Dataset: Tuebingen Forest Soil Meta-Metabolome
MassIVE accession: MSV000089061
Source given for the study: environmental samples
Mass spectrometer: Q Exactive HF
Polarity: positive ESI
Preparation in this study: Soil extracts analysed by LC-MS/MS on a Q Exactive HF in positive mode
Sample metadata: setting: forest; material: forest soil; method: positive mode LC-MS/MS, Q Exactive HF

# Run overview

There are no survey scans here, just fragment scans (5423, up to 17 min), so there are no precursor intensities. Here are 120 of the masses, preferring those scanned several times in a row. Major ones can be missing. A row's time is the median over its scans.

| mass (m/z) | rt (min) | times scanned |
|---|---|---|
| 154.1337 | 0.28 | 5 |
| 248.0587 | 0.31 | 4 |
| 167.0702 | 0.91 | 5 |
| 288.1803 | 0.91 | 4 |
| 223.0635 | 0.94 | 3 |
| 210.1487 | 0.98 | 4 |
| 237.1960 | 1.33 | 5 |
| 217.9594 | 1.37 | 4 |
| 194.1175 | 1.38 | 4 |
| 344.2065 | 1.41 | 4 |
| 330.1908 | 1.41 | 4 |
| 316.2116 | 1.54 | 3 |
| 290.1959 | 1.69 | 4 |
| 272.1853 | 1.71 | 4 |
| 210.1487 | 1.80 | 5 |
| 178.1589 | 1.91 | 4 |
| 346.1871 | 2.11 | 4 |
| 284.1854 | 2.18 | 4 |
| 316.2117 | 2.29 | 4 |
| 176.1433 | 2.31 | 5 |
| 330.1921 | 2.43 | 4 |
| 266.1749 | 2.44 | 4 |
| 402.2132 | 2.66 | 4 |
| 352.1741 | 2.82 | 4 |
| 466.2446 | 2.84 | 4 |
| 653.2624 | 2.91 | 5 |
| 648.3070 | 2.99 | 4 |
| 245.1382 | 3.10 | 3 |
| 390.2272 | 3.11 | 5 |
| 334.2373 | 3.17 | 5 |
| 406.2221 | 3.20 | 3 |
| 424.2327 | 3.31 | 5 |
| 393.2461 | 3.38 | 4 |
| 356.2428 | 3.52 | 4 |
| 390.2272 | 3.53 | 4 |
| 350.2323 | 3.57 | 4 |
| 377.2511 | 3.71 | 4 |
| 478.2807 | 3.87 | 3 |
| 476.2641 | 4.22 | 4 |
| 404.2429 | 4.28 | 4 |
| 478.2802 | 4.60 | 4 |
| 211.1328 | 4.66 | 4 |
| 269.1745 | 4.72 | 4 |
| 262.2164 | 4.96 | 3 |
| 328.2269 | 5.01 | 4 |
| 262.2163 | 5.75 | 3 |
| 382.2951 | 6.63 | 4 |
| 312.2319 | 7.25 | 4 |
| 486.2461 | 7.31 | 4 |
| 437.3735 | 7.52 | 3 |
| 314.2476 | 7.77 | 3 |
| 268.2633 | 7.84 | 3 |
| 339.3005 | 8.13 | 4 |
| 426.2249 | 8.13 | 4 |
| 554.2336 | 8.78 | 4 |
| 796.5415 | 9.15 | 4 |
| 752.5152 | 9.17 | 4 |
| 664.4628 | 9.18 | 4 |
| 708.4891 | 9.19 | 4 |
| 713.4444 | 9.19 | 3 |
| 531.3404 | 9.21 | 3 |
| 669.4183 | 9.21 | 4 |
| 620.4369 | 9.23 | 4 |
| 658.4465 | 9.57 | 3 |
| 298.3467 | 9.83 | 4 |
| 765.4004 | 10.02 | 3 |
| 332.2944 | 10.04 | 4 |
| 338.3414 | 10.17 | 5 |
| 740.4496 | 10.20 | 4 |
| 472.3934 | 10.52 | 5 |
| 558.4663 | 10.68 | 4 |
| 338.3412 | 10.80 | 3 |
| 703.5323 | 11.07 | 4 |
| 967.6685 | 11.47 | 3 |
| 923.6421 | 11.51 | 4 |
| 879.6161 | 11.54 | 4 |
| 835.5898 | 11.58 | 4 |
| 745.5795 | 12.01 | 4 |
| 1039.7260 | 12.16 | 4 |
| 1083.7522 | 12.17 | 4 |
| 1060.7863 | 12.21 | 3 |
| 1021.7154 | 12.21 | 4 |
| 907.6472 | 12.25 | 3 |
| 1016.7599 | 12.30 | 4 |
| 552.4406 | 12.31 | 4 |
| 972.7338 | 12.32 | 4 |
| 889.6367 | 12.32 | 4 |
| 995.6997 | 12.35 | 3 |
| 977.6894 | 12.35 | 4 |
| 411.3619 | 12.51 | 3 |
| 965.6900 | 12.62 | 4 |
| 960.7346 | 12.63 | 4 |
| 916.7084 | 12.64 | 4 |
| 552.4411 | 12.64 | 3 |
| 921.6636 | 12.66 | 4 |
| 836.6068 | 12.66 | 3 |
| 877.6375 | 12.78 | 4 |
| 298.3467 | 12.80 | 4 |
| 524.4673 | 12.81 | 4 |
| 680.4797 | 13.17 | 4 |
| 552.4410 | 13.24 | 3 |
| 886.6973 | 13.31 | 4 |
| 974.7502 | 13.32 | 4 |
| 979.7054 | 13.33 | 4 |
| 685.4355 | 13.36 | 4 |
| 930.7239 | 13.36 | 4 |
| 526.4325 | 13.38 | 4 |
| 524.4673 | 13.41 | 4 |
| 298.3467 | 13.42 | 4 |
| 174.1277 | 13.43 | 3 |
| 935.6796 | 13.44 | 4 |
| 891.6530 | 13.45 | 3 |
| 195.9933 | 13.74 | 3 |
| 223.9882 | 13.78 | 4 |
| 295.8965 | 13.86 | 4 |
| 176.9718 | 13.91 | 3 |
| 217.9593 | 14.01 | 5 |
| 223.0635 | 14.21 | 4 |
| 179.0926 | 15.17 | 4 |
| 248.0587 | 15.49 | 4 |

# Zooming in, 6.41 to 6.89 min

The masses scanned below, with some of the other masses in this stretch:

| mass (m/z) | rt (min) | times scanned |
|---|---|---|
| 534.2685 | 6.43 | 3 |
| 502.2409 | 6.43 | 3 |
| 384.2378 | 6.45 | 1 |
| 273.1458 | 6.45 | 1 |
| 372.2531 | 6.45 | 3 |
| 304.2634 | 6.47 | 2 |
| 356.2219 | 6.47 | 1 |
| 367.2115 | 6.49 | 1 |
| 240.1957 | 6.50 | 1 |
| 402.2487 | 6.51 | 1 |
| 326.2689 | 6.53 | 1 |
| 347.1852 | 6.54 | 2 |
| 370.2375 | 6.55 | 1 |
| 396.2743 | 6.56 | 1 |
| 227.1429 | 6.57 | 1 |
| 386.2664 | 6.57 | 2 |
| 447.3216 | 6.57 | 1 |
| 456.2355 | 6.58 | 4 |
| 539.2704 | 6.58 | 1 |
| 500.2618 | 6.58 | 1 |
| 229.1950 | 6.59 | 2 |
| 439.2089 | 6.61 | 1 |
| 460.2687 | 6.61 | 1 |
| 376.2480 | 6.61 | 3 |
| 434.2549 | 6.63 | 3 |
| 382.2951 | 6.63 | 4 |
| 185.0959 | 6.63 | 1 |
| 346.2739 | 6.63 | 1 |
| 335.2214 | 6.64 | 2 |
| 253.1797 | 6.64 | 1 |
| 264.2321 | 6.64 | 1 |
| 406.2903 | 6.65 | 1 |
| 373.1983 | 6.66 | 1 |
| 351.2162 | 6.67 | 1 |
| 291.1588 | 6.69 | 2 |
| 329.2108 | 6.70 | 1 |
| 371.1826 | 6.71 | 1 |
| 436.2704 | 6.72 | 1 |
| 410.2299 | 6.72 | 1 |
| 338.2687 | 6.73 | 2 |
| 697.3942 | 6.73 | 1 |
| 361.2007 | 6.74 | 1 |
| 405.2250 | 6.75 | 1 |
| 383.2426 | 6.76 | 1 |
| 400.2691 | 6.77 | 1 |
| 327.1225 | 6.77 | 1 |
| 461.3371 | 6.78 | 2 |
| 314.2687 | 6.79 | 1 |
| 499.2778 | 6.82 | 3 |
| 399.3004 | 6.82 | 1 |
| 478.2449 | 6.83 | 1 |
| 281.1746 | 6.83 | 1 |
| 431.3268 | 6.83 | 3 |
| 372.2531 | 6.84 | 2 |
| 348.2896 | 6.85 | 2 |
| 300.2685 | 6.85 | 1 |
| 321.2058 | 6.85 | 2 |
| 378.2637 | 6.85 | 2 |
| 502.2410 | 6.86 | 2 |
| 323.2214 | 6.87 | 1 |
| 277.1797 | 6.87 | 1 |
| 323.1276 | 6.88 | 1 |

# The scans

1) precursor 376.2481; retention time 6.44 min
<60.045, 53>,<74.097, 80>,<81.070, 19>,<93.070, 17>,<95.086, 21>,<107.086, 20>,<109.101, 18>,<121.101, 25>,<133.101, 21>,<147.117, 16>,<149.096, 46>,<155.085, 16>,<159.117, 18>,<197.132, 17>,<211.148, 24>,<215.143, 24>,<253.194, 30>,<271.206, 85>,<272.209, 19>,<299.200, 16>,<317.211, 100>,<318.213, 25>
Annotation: Peaks explained: 317.211 C20H29O3+, 271.206 C19H27O+, 74.097 C4H12N+, 60.045 C2H6NO+. Composition C22H34NO4+; not identified further. Estimated probability 0.99.

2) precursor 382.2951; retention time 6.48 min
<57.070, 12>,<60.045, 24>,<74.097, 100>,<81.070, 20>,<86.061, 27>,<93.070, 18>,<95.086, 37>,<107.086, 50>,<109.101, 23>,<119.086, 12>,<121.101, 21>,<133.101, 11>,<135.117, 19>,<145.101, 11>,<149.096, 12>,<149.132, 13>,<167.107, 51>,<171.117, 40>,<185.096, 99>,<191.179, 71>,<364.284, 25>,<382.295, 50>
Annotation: Composition C22H40NO4+; not identified further. Estimated probability 1.00.

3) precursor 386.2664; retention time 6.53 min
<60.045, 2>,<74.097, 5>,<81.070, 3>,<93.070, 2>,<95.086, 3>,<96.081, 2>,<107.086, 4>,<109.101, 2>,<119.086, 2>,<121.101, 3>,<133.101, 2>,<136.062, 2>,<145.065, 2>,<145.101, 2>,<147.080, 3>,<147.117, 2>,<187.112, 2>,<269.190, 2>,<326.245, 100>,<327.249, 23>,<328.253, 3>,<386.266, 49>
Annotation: Peaks explained: 326.245 C20H33NNaO+, 74.097 C4H12N+. Ion C22H37NNaO3+, likely [M+Na]+ of C22H37NO3; structure open. Estimated probability 0.92.

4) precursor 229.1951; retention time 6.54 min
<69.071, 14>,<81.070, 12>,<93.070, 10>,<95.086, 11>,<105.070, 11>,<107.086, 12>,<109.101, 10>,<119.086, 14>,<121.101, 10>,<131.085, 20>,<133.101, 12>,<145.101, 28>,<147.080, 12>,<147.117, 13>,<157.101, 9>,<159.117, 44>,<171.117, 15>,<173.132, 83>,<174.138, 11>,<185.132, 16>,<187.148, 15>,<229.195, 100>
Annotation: Assigned ions: 187.148 C14H19+, 185.132 C14H17+, 119.086 C9H11+, 69.071 C5H9+. Composition C17H25+; not identified further. Estimated probability 1.00.

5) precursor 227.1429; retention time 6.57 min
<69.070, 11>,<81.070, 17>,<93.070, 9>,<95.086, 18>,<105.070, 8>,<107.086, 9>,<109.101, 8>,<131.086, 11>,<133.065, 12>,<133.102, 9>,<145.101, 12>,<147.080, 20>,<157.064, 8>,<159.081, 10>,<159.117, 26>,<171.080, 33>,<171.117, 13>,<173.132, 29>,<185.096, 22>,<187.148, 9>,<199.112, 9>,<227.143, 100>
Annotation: Peaks explained: 185.096 C13H13O+, 171.080 C12H11O+, 147.080 C10H11O+, 95.086 C7H11+. Best ion formula, uncertain: C16H19O+. Estimated probability 0.81.

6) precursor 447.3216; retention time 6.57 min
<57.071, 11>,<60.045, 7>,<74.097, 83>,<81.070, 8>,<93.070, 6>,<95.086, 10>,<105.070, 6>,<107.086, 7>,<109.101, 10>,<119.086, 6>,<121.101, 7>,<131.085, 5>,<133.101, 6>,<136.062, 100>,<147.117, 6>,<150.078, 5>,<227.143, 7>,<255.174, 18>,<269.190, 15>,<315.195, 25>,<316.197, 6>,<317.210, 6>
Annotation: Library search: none. No confident formula. Small ions: 109.101 C8H13+, 107.086 C8H11+, 95.086 C7H11+, 93.070 C7H9+, 74.097 C4H12N+.

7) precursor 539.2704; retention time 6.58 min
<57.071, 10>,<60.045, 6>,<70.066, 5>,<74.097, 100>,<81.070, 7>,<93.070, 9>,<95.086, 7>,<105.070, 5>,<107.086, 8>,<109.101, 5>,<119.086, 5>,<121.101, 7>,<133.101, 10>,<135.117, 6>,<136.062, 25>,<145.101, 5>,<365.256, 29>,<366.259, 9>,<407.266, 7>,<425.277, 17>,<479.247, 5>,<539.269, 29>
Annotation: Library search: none. No confident formula. Small ions: 107.086 C8H11+, 95.086 C7H11+, 93.070 C7H9+, 81.070 C6H9+, 74.097 C4H12N+.

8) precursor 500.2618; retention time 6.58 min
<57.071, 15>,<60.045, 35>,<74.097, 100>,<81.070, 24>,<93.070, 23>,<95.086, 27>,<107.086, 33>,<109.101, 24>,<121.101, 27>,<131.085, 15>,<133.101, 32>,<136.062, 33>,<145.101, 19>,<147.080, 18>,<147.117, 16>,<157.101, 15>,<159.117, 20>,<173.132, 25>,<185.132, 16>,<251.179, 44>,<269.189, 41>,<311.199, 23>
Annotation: Assigned ions: 269.189 C19H25O+, 251.179 C19H23+, 74.097 C4H12N+, 60.045 C2H6NO+. Formula C27H32F3N5O ([M+H]+), rings plus double bonds: 13. No structure assigned.

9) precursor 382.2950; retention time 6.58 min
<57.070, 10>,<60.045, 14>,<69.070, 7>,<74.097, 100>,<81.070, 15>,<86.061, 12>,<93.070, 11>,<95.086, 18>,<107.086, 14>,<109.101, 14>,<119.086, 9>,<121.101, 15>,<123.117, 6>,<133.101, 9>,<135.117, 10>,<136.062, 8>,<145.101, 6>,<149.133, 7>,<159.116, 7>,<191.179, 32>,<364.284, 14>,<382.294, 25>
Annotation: Assigned product ions: 191.179 C14H23+, 95.086 C7H11+, 74.097 C4H12N+. Composition C22H40NO4+; not identified further. Estimated probability 1.00.

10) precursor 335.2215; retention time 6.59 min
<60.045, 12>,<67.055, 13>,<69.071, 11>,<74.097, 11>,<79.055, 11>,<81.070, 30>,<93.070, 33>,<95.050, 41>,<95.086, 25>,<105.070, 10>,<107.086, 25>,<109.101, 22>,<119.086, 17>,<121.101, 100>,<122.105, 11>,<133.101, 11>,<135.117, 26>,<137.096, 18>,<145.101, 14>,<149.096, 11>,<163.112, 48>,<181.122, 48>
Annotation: Assigned product ions: 181.122 C11H17O2+, 163.112 C11H15O+, 107.086 C8H11+, 95.050 C6H7O+, 93.070 C7H9+, 81.070 C6H9+. Ion C20H31O4+, likely [M+H]+ of C20H30O4; structure open. Estimated probability 0.84.

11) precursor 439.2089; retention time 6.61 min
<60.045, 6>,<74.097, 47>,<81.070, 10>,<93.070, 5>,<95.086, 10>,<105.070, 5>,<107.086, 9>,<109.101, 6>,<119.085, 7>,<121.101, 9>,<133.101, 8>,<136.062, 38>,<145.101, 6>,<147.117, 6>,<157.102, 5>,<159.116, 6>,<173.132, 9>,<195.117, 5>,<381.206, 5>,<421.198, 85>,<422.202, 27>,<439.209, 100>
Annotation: Ion C24H32NaO6+, likely [M+Na]+ of C24H32O6; structure open. Estimated probability 0.93.

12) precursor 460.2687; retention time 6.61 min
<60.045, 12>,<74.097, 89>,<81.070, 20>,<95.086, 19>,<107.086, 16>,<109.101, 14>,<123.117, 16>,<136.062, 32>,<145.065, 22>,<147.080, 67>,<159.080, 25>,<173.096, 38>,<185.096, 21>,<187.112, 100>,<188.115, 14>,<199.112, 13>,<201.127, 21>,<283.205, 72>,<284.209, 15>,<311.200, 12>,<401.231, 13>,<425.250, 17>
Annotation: Assigned ions: 283.205 C20H27O+, 187.112 C13H15O+, 74.097 C4H12N+. Best ion formula, uncertain: C26H38NO6+. Estimated probability 0.82.

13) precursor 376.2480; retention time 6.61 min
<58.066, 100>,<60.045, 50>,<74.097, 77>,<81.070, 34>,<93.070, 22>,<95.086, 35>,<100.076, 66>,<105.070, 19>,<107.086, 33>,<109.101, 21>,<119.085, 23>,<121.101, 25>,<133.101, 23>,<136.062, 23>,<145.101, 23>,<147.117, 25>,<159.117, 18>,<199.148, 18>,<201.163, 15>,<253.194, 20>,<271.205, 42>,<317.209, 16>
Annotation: Assigned ions: 74.097 C4H12N+, 58.066 C3H8N+. Composition C22H34NO4+; not identified further. Estimated probability 0.99.

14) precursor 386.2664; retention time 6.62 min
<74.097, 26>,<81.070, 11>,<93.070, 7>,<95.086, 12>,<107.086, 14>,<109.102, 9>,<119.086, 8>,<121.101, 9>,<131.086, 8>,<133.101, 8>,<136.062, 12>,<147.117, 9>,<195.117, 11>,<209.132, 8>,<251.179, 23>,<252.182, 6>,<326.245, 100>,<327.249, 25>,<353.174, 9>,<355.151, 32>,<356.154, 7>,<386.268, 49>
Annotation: Assigned product ions: 326.245 C20H33NNaO+, 251.179 C19H23+, 74.097 C4H12N+. Ion C22H37NNaO3+, likely [M+Na]+ of C22H37NO3; structure open. Estimated probability 0.88.

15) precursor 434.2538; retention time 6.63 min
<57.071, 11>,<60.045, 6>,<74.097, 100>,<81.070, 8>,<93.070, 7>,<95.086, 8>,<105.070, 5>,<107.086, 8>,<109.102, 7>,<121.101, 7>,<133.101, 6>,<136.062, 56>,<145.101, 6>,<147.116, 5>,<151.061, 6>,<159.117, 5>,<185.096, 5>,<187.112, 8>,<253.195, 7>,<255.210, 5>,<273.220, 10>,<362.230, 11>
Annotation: Appears at about the same time as scan 11, and the two masses fit one molecule, C24H32O6, as [M+Na]+ there and [M+NH4]+ here. So this ion is probably C24H36NO6+.

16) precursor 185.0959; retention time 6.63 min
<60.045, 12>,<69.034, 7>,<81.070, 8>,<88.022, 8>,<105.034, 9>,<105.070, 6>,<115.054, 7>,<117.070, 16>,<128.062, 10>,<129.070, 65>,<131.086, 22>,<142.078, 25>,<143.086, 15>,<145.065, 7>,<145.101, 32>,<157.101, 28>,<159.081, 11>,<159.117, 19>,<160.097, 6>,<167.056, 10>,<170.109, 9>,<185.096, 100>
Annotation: Assigned product ions: 143.086 C11H11+, 129.070 C10H9+, 117.070 C9H9+. Composition C13H13O+; not identified further. Estimated probability 1.00.

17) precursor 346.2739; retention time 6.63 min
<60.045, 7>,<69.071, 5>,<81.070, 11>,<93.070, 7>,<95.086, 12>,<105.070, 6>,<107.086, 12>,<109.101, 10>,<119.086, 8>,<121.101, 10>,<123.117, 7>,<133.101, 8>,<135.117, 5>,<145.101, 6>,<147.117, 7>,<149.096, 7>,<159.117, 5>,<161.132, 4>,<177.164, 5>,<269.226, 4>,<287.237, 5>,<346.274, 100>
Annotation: Peaks explained: 109.101 C8H13+, 107.086 C8H11+, 95.086 C7H11+, 81.070 C6H9+. Ion C22H36NO2+, likely [M+H]+ of C22H35NO2; structure open. Estimated probability 0.80.

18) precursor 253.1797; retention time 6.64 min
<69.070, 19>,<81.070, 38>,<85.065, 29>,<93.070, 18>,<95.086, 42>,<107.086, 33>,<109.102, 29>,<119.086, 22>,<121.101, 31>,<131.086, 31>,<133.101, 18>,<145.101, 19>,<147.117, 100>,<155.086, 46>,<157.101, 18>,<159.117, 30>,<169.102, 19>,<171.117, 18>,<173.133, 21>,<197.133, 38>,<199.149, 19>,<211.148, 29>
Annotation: Fragment formulas: 155.086 C12H11+, 107.086 C8H11+, 95.086 C7H11+, 81.070 C6H9+. Composition C15H25O3+; not identified further. Estimated probability 1.00.

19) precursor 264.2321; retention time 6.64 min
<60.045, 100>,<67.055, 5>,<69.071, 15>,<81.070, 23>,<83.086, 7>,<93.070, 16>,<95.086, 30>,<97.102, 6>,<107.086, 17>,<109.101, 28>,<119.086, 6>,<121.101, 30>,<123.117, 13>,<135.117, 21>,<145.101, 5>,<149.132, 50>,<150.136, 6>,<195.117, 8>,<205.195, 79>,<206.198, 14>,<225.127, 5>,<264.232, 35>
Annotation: Assigned ions: 205.195 C15H25+, 149.132 C11H17+, 95.086 C7H11+, 60.045 C2H6NO+. Ion C17H30NO+, likely [M+H]+ of C17H29NO; structure open. Estimated probability 0.89.

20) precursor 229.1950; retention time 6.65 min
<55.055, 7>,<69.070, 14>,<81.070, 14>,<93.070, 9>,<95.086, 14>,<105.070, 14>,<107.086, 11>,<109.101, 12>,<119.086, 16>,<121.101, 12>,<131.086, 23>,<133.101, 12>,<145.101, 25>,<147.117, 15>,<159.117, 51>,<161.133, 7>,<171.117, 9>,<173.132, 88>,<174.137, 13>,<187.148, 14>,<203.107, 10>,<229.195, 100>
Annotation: Assigned product ions: 187.148 C14H19+, 119.086 C9H11+, 81.070 C6H9+. Composition C17H25+; not identified further. Estimated probability 1.00.

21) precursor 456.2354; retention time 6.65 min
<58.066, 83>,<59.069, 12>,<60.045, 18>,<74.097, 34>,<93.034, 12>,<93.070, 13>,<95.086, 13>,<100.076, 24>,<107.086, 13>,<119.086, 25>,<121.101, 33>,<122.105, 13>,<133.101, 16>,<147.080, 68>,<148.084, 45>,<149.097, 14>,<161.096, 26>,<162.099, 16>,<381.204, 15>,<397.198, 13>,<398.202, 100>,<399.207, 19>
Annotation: Best ion formula, uncertain: C24H35NNaO6+. Another ion of the same compound would help confirm this. Estimated probability 0.75.

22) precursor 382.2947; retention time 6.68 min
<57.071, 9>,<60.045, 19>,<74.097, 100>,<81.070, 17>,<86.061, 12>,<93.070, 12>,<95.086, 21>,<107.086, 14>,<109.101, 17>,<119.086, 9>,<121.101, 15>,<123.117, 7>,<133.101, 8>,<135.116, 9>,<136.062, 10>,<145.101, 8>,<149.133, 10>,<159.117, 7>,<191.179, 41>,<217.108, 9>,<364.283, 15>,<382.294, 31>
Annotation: Fragments: 191.179 C14H23+, 95.086 C7H11+, 74.097 C4H12N+. Composition C22H40NO4+; not identified further. Estimated probability 1.00.

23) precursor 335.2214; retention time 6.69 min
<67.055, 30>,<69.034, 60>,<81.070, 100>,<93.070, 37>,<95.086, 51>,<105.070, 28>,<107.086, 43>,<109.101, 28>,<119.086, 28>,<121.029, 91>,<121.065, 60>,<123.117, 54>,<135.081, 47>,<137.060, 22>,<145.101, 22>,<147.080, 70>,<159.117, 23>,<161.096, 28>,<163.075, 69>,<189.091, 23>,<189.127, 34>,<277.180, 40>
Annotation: Fragments: 147.080 C10H11O+, 121.029 C7H5O2+, 81.070 C6H9+. Ion C20H31O4+, likely [M+H]+ of C20H30O4; structure open. Estimated probability 0.89.

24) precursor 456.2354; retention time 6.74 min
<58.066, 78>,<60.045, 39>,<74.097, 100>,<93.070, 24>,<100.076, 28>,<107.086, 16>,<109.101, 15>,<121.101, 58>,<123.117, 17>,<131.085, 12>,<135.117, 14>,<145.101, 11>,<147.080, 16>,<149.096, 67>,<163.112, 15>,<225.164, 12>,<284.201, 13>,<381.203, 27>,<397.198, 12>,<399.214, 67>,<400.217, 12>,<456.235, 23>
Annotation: Best ion formula, uncertain: C24H35NNaO6+. Another ion of the same compound would help confirm this. Estimated probability 0.74.

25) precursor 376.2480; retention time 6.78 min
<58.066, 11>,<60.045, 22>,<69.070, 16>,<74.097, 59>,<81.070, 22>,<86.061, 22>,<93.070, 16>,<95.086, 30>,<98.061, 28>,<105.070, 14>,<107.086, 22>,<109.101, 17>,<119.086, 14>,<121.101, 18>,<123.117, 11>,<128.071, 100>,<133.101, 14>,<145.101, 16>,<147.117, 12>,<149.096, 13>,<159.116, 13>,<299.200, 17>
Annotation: Assigned ions: 109.101 C8H13+, 107.086 C8H11+, 95.086 C7H11+, 81.070 C6H9+. Composition C22H34NO4+; not identified further. Estimated probability 0.97.

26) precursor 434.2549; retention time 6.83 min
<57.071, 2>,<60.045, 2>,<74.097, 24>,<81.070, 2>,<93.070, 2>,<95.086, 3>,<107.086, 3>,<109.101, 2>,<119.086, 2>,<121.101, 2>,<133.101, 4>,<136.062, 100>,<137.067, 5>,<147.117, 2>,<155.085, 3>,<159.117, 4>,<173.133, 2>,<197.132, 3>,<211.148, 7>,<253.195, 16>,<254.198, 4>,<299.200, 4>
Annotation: This mass peaks at the same time as that of scan 11, and together they fit one molecule, C24H32O6, as [M+Na]+ there and [M+NH4]+ here. Going by this scan only: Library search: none. No confident formula. Small ions: 74.097 C4H12N+.

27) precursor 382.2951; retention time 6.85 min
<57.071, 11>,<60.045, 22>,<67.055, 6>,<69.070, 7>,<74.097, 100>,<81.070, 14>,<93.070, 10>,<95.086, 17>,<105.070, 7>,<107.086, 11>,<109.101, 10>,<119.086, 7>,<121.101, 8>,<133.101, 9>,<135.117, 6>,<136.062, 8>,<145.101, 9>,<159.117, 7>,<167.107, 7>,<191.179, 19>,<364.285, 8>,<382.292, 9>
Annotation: Peaks explained: 191.179 C14H23+, 74.097 C4H12N+, 60.045 C2H6NO+. Composition C22H40NO4+; not identified further. Estimated probability 1.00.

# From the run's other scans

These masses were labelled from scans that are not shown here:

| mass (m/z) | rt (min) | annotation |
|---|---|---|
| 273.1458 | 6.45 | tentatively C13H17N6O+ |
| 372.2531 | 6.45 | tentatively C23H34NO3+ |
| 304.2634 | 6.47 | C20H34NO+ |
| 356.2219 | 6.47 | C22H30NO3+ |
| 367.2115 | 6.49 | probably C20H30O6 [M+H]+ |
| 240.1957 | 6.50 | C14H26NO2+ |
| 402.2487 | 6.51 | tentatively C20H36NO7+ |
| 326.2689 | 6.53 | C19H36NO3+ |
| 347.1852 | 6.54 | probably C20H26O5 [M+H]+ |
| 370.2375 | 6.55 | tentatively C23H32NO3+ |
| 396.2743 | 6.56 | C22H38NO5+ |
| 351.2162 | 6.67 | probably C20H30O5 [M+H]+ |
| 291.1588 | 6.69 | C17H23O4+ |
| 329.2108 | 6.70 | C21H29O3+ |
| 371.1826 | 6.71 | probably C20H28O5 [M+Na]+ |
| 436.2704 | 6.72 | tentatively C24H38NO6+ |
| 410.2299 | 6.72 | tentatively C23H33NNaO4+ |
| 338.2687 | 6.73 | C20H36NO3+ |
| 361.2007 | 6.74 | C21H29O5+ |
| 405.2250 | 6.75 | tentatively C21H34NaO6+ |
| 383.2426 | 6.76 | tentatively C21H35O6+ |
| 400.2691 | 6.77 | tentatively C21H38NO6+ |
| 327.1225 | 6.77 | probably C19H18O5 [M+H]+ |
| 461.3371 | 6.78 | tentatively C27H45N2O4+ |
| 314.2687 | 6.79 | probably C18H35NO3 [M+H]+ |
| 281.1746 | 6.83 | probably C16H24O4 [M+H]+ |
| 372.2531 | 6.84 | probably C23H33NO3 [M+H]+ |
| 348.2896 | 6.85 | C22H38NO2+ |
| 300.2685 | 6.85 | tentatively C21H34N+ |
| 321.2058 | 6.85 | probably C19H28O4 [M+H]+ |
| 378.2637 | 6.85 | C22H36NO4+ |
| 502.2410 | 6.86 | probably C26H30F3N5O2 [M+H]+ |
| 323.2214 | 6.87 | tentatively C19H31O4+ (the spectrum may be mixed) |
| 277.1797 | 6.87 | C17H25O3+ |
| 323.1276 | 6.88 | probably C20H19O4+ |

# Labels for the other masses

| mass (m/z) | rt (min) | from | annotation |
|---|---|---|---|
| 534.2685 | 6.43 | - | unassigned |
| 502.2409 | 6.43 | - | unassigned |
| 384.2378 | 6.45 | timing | probably [M+NH4]+ of the molecule that gives 367.2115 (C20H30O6) |
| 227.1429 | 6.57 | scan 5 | tentatively C16H19O+ |
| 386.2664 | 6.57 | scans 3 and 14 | probably C22H37NO3 [M+Na]+ |
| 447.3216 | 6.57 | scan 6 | unassigned |
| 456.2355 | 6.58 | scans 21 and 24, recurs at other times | tentatively C24H35NNaO6+ (perhaps background, or a peak's tail) |
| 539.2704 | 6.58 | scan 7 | unassigned |
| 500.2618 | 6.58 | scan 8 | probably C27H32F3N5O [M+H]+ |
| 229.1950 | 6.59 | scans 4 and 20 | C17H25+ |
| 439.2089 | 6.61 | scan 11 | probably C24H32O6 [M+Na]+ |
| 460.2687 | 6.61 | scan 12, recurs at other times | tentatively C26H38NO6+ (perhaps background, or a peak's tail) |
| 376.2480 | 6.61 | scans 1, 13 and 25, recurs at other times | C22H34NO4+ (perhaps background, or a peak's tail) |
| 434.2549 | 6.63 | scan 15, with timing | probably [M+NH4]+ of the molecule that gives 439.2089 (C24H32O6) |
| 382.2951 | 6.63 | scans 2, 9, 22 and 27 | C22H40NO4+ |
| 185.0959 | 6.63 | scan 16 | C13H13O+ |
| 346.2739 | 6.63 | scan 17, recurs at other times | probably C22H35NO2 [M+H]+ (perhaps background, or a peak's tail) |
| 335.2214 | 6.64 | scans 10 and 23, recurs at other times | probably C20H30O4 [M+H]+ (perhaps background, or a peak's tail) |
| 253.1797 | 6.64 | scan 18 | C15H25O3+ |
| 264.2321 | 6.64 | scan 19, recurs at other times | probably C17H29NO [M+H]+ (perhaps background, or a peak's tail) |
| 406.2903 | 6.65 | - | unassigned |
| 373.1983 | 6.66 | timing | probably [M+Na]+ of the molecule that gives 351.2162 (C20H30O5) |
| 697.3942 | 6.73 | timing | probably [2M+H]+ of the molecule that gives 371.1826 (C20H28O5) |
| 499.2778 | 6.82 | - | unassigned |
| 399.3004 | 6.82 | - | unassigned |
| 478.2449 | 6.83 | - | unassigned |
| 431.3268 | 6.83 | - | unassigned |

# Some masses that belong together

- At 6.49 min, 2 masses probably come from one molecule, C20H30O6: 367.2115 [M+H]+ and 384.2378 [M+NH4]+.
- At 6.61 min, 2 masses probably come from one molecule, C24H32O6: 439.2089 [M+Na]+ and 434.2549 [M+NH4]+.
- At 6.67 min, 2 masses probably come from one molecule, C20H30O5: 351.2162 [M+H]+ and 373.1983 [M+Na]+.
- At 6.71 min, 2 masses probably come from one molecule, C20H28O5: 371.1826 [M+Na]+ and 697.3942 [2M+H]+.